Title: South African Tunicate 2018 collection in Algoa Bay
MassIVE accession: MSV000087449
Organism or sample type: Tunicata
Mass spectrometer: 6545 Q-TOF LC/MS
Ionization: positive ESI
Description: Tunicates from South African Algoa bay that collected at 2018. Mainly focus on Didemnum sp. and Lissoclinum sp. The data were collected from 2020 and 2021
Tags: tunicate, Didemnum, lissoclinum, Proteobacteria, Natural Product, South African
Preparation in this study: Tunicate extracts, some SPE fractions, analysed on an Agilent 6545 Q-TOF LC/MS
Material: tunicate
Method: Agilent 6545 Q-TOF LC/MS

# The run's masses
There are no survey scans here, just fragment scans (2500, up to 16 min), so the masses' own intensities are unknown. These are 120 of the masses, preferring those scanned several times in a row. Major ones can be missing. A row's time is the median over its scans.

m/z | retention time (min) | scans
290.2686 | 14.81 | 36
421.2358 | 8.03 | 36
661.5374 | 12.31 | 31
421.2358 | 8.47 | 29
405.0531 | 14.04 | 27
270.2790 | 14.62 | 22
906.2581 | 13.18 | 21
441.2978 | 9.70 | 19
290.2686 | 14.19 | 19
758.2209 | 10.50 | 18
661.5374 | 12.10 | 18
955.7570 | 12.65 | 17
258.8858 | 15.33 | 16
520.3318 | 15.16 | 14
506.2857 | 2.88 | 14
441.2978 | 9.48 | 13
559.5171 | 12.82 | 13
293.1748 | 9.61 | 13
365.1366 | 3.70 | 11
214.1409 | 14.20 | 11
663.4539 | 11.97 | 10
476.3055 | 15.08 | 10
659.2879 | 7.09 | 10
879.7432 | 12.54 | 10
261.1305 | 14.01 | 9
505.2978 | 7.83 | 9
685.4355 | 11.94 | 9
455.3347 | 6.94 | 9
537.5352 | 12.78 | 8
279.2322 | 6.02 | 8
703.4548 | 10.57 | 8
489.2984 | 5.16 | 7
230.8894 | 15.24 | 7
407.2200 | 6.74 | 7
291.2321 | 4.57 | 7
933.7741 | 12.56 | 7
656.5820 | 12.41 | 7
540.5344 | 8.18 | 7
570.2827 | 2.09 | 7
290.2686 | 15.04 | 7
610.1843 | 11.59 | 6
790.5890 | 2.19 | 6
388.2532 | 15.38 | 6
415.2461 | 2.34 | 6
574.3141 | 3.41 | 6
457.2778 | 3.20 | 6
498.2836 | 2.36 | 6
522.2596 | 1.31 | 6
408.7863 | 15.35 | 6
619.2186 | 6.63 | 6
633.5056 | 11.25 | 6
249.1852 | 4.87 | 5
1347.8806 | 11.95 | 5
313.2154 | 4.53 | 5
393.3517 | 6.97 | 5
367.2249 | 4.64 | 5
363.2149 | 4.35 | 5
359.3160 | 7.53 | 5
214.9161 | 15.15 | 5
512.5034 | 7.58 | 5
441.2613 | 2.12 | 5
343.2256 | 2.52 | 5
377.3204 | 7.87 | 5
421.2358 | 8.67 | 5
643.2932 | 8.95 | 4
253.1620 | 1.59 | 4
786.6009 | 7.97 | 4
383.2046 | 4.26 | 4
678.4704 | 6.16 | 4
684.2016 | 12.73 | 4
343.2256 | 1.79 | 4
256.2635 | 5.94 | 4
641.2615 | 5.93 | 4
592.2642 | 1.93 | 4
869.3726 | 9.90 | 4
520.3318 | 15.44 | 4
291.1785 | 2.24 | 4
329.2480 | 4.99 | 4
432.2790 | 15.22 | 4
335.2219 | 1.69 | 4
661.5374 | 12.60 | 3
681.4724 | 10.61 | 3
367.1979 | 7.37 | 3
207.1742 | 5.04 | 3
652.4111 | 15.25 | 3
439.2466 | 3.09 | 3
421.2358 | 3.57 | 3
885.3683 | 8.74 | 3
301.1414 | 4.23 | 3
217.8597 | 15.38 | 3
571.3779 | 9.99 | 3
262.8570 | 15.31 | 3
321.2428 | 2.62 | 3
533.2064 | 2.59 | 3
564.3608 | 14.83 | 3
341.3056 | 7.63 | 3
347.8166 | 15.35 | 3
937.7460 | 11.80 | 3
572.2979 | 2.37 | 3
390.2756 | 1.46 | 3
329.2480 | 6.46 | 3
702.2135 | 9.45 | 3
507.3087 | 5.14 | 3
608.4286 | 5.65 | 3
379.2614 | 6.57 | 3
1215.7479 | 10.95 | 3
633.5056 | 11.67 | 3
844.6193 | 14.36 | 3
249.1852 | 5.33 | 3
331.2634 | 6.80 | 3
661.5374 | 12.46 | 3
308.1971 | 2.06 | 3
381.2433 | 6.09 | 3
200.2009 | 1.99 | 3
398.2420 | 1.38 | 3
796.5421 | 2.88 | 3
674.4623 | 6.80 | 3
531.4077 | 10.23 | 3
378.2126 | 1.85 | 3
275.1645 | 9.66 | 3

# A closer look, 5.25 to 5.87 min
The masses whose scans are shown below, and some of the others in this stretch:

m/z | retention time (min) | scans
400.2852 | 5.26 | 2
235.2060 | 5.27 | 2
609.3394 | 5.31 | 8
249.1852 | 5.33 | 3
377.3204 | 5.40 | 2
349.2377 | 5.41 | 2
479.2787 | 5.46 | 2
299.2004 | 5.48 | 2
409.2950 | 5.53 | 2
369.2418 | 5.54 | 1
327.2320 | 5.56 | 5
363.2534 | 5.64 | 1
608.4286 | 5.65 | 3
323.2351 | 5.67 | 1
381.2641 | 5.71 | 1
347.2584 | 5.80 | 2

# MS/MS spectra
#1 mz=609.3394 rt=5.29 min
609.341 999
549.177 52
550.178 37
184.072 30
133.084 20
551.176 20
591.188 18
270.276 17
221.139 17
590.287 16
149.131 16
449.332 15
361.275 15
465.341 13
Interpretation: Unknown.

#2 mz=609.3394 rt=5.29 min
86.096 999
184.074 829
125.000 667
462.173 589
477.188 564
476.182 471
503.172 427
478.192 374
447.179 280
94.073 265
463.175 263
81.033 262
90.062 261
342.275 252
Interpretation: Small ions: 86.096 C5H12N+.

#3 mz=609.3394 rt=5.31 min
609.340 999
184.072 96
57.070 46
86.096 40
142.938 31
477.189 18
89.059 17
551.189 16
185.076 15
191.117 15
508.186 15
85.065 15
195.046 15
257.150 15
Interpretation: Small ions: 86.096 C5H12N+, 57.070 C4H9+.

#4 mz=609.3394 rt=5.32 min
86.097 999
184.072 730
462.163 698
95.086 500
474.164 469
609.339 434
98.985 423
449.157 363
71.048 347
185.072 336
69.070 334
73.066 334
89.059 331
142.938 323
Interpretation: Small ions: 95.086 C7H11+, 89.059 C4H9O2+, 86.097 C5H12N+, 69.070 C5H9+. Often a marker: 89.059 (polyethylene glycol unit); isomers are possible.

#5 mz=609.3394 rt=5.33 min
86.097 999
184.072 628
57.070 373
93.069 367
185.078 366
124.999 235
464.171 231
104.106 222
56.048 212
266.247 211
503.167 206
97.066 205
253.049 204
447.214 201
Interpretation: Small ions: 104.106 C5H14NO+, 86.097 C5H12N+, 57.070 C4H9+. Often a marker: 104.106 (choline); isomers are possible.

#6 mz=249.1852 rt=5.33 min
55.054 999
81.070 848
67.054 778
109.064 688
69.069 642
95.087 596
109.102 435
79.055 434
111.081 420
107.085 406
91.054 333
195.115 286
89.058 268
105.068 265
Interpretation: Ion formula C16H25O2+; adduct and structure open.
Annotated peaks: 111.081: C7H11O+; 109.102: C8H13+; 109.064: C7H9O+; 107.085: C8H11+; 91.054: C7H7+; 81.070: C6H9+; 79.055: C6H7+; 69.069: C5H9+; 67.054: C5H7+; 55.054: C4H7+

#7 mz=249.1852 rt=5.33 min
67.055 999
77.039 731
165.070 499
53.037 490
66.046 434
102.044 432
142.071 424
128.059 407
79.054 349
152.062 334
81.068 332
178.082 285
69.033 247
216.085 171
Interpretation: Tentative composition C16H25O2+.

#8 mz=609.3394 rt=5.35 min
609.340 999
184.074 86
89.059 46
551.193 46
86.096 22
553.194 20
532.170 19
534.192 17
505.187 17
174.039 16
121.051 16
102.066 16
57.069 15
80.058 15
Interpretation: Small ions: 89.059 C4H9O2+, 86.096 C5H12N+, 57.069 C4H9+. Often a marker: 89.059 (polyethylene glycol unit); isomers are possible.

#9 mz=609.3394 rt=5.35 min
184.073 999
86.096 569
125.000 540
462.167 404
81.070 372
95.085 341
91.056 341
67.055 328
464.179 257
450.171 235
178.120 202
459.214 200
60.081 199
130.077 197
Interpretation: Small ions: 95.085 C7H11+, 86.096 C5H12N+, 81.070 C6H9+, 67.055 C5H7+, 60.081 C3H10N+.

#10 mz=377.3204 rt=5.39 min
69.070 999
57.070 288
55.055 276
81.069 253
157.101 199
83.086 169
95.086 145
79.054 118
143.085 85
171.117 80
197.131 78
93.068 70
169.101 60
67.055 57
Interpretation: Candidate ion formulas, none certain: C28H41+ 0.83. Assuming C28H41+: peaks explained: 171.117 C13H15+, 169.101 C13H13+, 157.101 C12H13+, 143.085 C11H11+, 95.086 C7H11+, 83.086 C6H11+, 81.069 C6H9+, 79.054 C6H7+, 69.070 C5H9+, 67.055 C5H7+, 57.070 C4H9+, 55.055 C4H7+.

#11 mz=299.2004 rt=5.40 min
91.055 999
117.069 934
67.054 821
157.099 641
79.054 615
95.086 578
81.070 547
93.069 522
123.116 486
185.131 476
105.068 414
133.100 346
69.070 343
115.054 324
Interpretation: Ion formula C20H27O2+; adduct and structure open.
Annotated peaks: 185.131: C14H17+; 117.069: C9H9+; 115.054: C9H7+; 95.086: C7H11+; 93.069: C7H9+; 91.055: C7H7+; 81.070: C6H9+; 79.054: C6H7+; 69.070: C5H9+; 67.054: C5H7+

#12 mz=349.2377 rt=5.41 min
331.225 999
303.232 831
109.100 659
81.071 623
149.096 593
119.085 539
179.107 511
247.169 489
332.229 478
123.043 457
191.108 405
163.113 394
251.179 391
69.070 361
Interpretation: Mass differences fit CH2O2 to 303.232. Small ions: 163.113 C11H15O+, 119.085 C9H11+, 69.070 C5H9+.

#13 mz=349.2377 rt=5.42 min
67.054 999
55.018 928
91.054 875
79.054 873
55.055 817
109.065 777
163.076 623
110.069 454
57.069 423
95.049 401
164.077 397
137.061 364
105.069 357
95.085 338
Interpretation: Small ions: 109.065 C7H9O+, 105.069 C8H9+, 95.085 C7H11+, 91.054 C7H7+, 79.054 C6H7+, 67.054 C5H7+, 57.069 C4H9+, 55.055 C4H7+, 55.018 C3H3O+. Often a marker: 91.054 (benzyl or tropylium); isomers are possible.

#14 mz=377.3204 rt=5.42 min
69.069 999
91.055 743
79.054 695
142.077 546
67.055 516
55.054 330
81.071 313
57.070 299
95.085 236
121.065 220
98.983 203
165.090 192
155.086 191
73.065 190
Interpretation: Small ions: 155.086 C12H11+, 121.065 C8H9O+, 95.085 C7H11+, 91.055 C7H7+, 81.071 C6H9+, 79.054 C6H7+, 73.065 C4H9O+, 69.069 C5H9+, 67.055 C5H7+, 57.070 C4H9+, 55.054 C4H7+. Often a marker: 91.055 (benzyl or tropylium); isomers are possible.

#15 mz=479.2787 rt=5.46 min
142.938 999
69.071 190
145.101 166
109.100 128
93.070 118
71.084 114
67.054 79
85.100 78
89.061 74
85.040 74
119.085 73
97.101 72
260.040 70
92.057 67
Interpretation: Small ions: 145.101 C11H13+, 119.085 C9H11+, 97.101 C7H13+, 93.070 C7H9+, 89.061 C4H9O2+, 85.100 C6H13+, 85.040 C3H5N2O+, 69.071 C5H9+, 67.054 C5H7+.

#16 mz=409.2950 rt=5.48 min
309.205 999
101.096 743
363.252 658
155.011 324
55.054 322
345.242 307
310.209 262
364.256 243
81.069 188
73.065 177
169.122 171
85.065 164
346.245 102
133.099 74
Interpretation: Tentative composition C24H41O5+.
Annotated peaks: 363.252: C22H35O4+ (loss of C2H6O); 345.242: C22H33O3+; 309.205: C18H29O4+; 169.122: C10H17O2+; 101.096: C6H13O+; 85.065: C5H9O+; 81.069: C6H9+; 73.065: C4H9O+; 55.054: C4H7+

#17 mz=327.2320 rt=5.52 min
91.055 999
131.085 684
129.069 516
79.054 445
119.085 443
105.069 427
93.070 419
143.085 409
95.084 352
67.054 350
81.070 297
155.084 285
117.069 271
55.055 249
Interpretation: Likely formula C22H30O2 ([M+H]+, ion C22H31O2+).
Annotated peaks: 143.085: C11H11+; 131.085: C10H11+; 129.069: C10H9+; 119.085: C9H11+; 117.069: C9H9+; 105.069: C8H9+; 93.070: C7H9+; 91.055: C7H7+; 81.070: C6H9+; 79.054: C6H7+; 67.054: C5H7+; 55.055: C4H7+

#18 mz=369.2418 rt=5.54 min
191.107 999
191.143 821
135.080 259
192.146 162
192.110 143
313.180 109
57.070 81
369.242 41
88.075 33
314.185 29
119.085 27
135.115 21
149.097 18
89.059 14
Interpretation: Likely formula C24H32O3 ([M+H]+, ion C24H33O3+).
Annotated peaks: 369.242: precursor; 313.180: C20H25O3+ (loss of C4H8); 191.143: C13H19O+; 191.107: C12H15O2+; 135.080: C9H11O+; 57.070: C4H9+

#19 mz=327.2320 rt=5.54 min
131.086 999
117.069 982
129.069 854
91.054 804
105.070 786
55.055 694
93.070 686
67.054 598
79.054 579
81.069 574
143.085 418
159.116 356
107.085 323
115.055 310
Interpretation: Ion formula C22H31O2+; adduct and structure open.
Annotated peaks: 159.116: C12H15+; 143.085: C11H11+; 131.086: C10H11+; 129.069: C10H9+; 115.055: C9H7+; 107.085: C8H11+; 105.070: C8H9+; 93.070: C7H9+; 91.054: C7H7+; 81.069: C6H9+; 79.054: C6H7+; 67.054: C5H7+; 55.055: C4H7+

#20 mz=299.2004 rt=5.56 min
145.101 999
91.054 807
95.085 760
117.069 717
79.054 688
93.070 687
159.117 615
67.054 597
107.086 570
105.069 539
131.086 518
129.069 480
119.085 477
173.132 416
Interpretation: Ion formula C20H27O2+; adduct and structure open.
Annotated peaks: 173.132: C13H17+; 159.117: C12H15+; 145.101: C11H13+; 131.086: C10H11+; 119.085: C9H11+; 117.069: C9H9+; 107.086: C8H11+; 105.069: C8H9+; 95.085: C7H11+; 93.070: C7H9+; 91.054: C7H7+; 79.054: C6H7+; 67.054: C5H7+

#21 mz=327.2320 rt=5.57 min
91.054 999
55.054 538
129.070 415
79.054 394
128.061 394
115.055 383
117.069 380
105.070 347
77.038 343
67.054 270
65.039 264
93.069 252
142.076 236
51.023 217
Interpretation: Likely formula C22H30O2 ([M+H]+, ion C22H31O2+).
Annotated peaks: 129.070: C10H9+; 128.061: C10H8+•; 117.069: C9H9+; 115.055: C9H7+; 105.070: C8H9+; 93.069: C7H9+; 91.054: C7H7+; 79.054: C6H7+; 77.038: C6H5+; 67.054: C5H7+; 65.039: C5H5+; 55.054: C4H7+; 51.023: C4H3+

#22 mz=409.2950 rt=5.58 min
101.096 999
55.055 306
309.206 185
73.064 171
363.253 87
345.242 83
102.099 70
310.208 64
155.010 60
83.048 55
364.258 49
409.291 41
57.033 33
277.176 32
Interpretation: Tentative composition C24H41O5+.
Annotated peaks: 409.291: precursor; 363.253: C22H35O4+ (loss of C2H6O); 345.242: C22H33O3+; 309.206: C18H29O4+; 101.096: C6H13O+; 73.064: C4H9O+; 55.055: C4H7+

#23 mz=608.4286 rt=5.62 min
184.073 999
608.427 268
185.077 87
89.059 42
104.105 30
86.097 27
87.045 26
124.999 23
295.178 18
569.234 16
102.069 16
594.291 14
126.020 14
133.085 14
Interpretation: Probably PC 23:0, C31H62NO8P, as [M+H]+.
Annotated peaks: 608.427: precursor; 184.073: C5H15NO4P+

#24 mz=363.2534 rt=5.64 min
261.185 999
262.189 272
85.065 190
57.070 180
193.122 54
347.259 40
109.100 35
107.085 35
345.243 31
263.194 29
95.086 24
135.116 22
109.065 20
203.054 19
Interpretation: Ion formula C22H35O4+; adduct and structure open.
Annotated peaks: 261.185: C17H25O2+; 193.122: C12H17O2+; 85.065: C5H9O+; 57.070: C4H9+

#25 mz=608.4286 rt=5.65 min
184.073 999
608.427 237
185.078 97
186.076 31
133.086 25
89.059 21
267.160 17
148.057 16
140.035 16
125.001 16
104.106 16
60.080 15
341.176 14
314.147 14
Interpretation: Probably PC 23:0, C31H62NO8P, as [M+H]+.
Annotated peaks: 608.427: precursor; 184.073: C5H15NO4P+

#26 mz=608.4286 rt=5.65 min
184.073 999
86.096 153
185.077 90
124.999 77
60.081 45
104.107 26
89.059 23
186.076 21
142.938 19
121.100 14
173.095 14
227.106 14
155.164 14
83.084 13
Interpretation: Probably PC 23:0, C31H62NO8P, as [M+H]+.
Annotated peaks: 184.073: C5H15NO4P+; 124.999: C2H6O4P+; 86.096: C5H12N+; 60.081: C3H10N+

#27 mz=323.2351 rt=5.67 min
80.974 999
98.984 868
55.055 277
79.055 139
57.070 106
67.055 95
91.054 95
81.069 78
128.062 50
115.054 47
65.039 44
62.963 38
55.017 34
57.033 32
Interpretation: Likely formula C16H35O4P ([M+H]+, ion C16H36O4P+). Likely class: Organic phosphoric acids and derivatives.
Annotated peaks: 98.984: H4O4P+; 91.054: C7H7+; 81.069: C6H9+; 80.974: H2O3P+; 79.055: C6H7+; 67.055: C5H7+; 65.039: C5H5+; 57.070: C4H9+; 55.055: C4H7+

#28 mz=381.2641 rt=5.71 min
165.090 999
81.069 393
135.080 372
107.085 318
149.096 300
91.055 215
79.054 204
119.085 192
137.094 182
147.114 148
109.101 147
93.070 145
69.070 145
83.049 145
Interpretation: Likely formula C22H36O5 ([M+H]+, ion C22H37O5+).
Annotated peaks: 165.090: C10H13O2+; 149.096: C10H13O+; 135.080: C9H11O+; 119.085: C9H11+; 109.101: C8H13+; 107.085: C8H11+; 93.070: C7H9+; 91.055: C7H7+; 83.049: C5H7O+; 81.069: C6H9+; 79.054: C6H7+; 69.070: C5H9+

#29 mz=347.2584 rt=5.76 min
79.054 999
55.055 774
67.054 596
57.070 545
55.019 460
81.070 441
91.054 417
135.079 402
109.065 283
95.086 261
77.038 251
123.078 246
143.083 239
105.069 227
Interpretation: Likely formula C22H34O3 ([M+H]+, ion C22H35O3+).
Annotated peaks: 135.079: C9H11O+; 109.065: C7H9O+; 95.086: C7H11+; 91.054: C7H7+; 81.070: C6H9+; 79.054: C6H7+; 77.038: C6H5+; 67.054: C5H7+; 57.070: C4H9+; 55.055: C4H7+; 55.019: C3H3O+

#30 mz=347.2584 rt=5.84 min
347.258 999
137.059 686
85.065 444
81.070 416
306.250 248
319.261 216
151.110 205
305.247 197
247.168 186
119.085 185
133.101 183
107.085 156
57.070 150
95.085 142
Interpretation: Ion formula C22H35O3+; adduct and structure open.
Annotated peaks: 347.258: precursor; 319.261: C21H35O2+ (loss of CO); 305.247: C20H33O2+ (loss of C2H2O); 247.168: C16H23O2+; 137.059: C8H9O2+; 133.101: C10H13+; 119.085: C9H11+; 107.085: C8H11+; 95.085: C7H11+; 85.065: C5H9O+; 81.070: C6H9+; 57.070: C4H9+

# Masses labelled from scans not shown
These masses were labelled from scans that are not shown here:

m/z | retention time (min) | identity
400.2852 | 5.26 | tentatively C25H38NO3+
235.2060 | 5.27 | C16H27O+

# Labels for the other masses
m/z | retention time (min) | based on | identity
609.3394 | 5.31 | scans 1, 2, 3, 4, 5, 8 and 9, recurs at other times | unknown (perhaps background, or a peak's tail)
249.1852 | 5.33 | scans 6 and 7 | C16H25O2+
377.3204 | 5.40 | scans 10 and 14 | unknown
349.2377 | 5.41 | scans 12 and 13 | unknown
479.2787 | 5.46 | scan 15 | unknown
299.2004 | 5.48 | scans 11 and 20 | C20H27O2+
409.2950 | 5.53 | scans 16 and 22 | tentatively C24H41O5+
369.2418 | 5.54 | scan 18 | probably C24H32O3 [M+H]+
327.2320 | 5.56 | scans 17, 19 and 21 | probably C22H30O2 [M+H]+
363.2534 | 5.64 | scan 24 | C22H35O4+
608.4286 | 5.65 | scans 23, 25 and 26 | likely PC 23:0, C31H62NO8P [M+H]+
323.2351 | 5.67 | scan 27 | probably C16H35O4P [M+H]+
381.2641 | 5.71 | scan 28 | probably C22H36O5 [M+H]+
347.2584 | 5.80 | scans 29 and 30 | probably C22H34O3 [M+H]+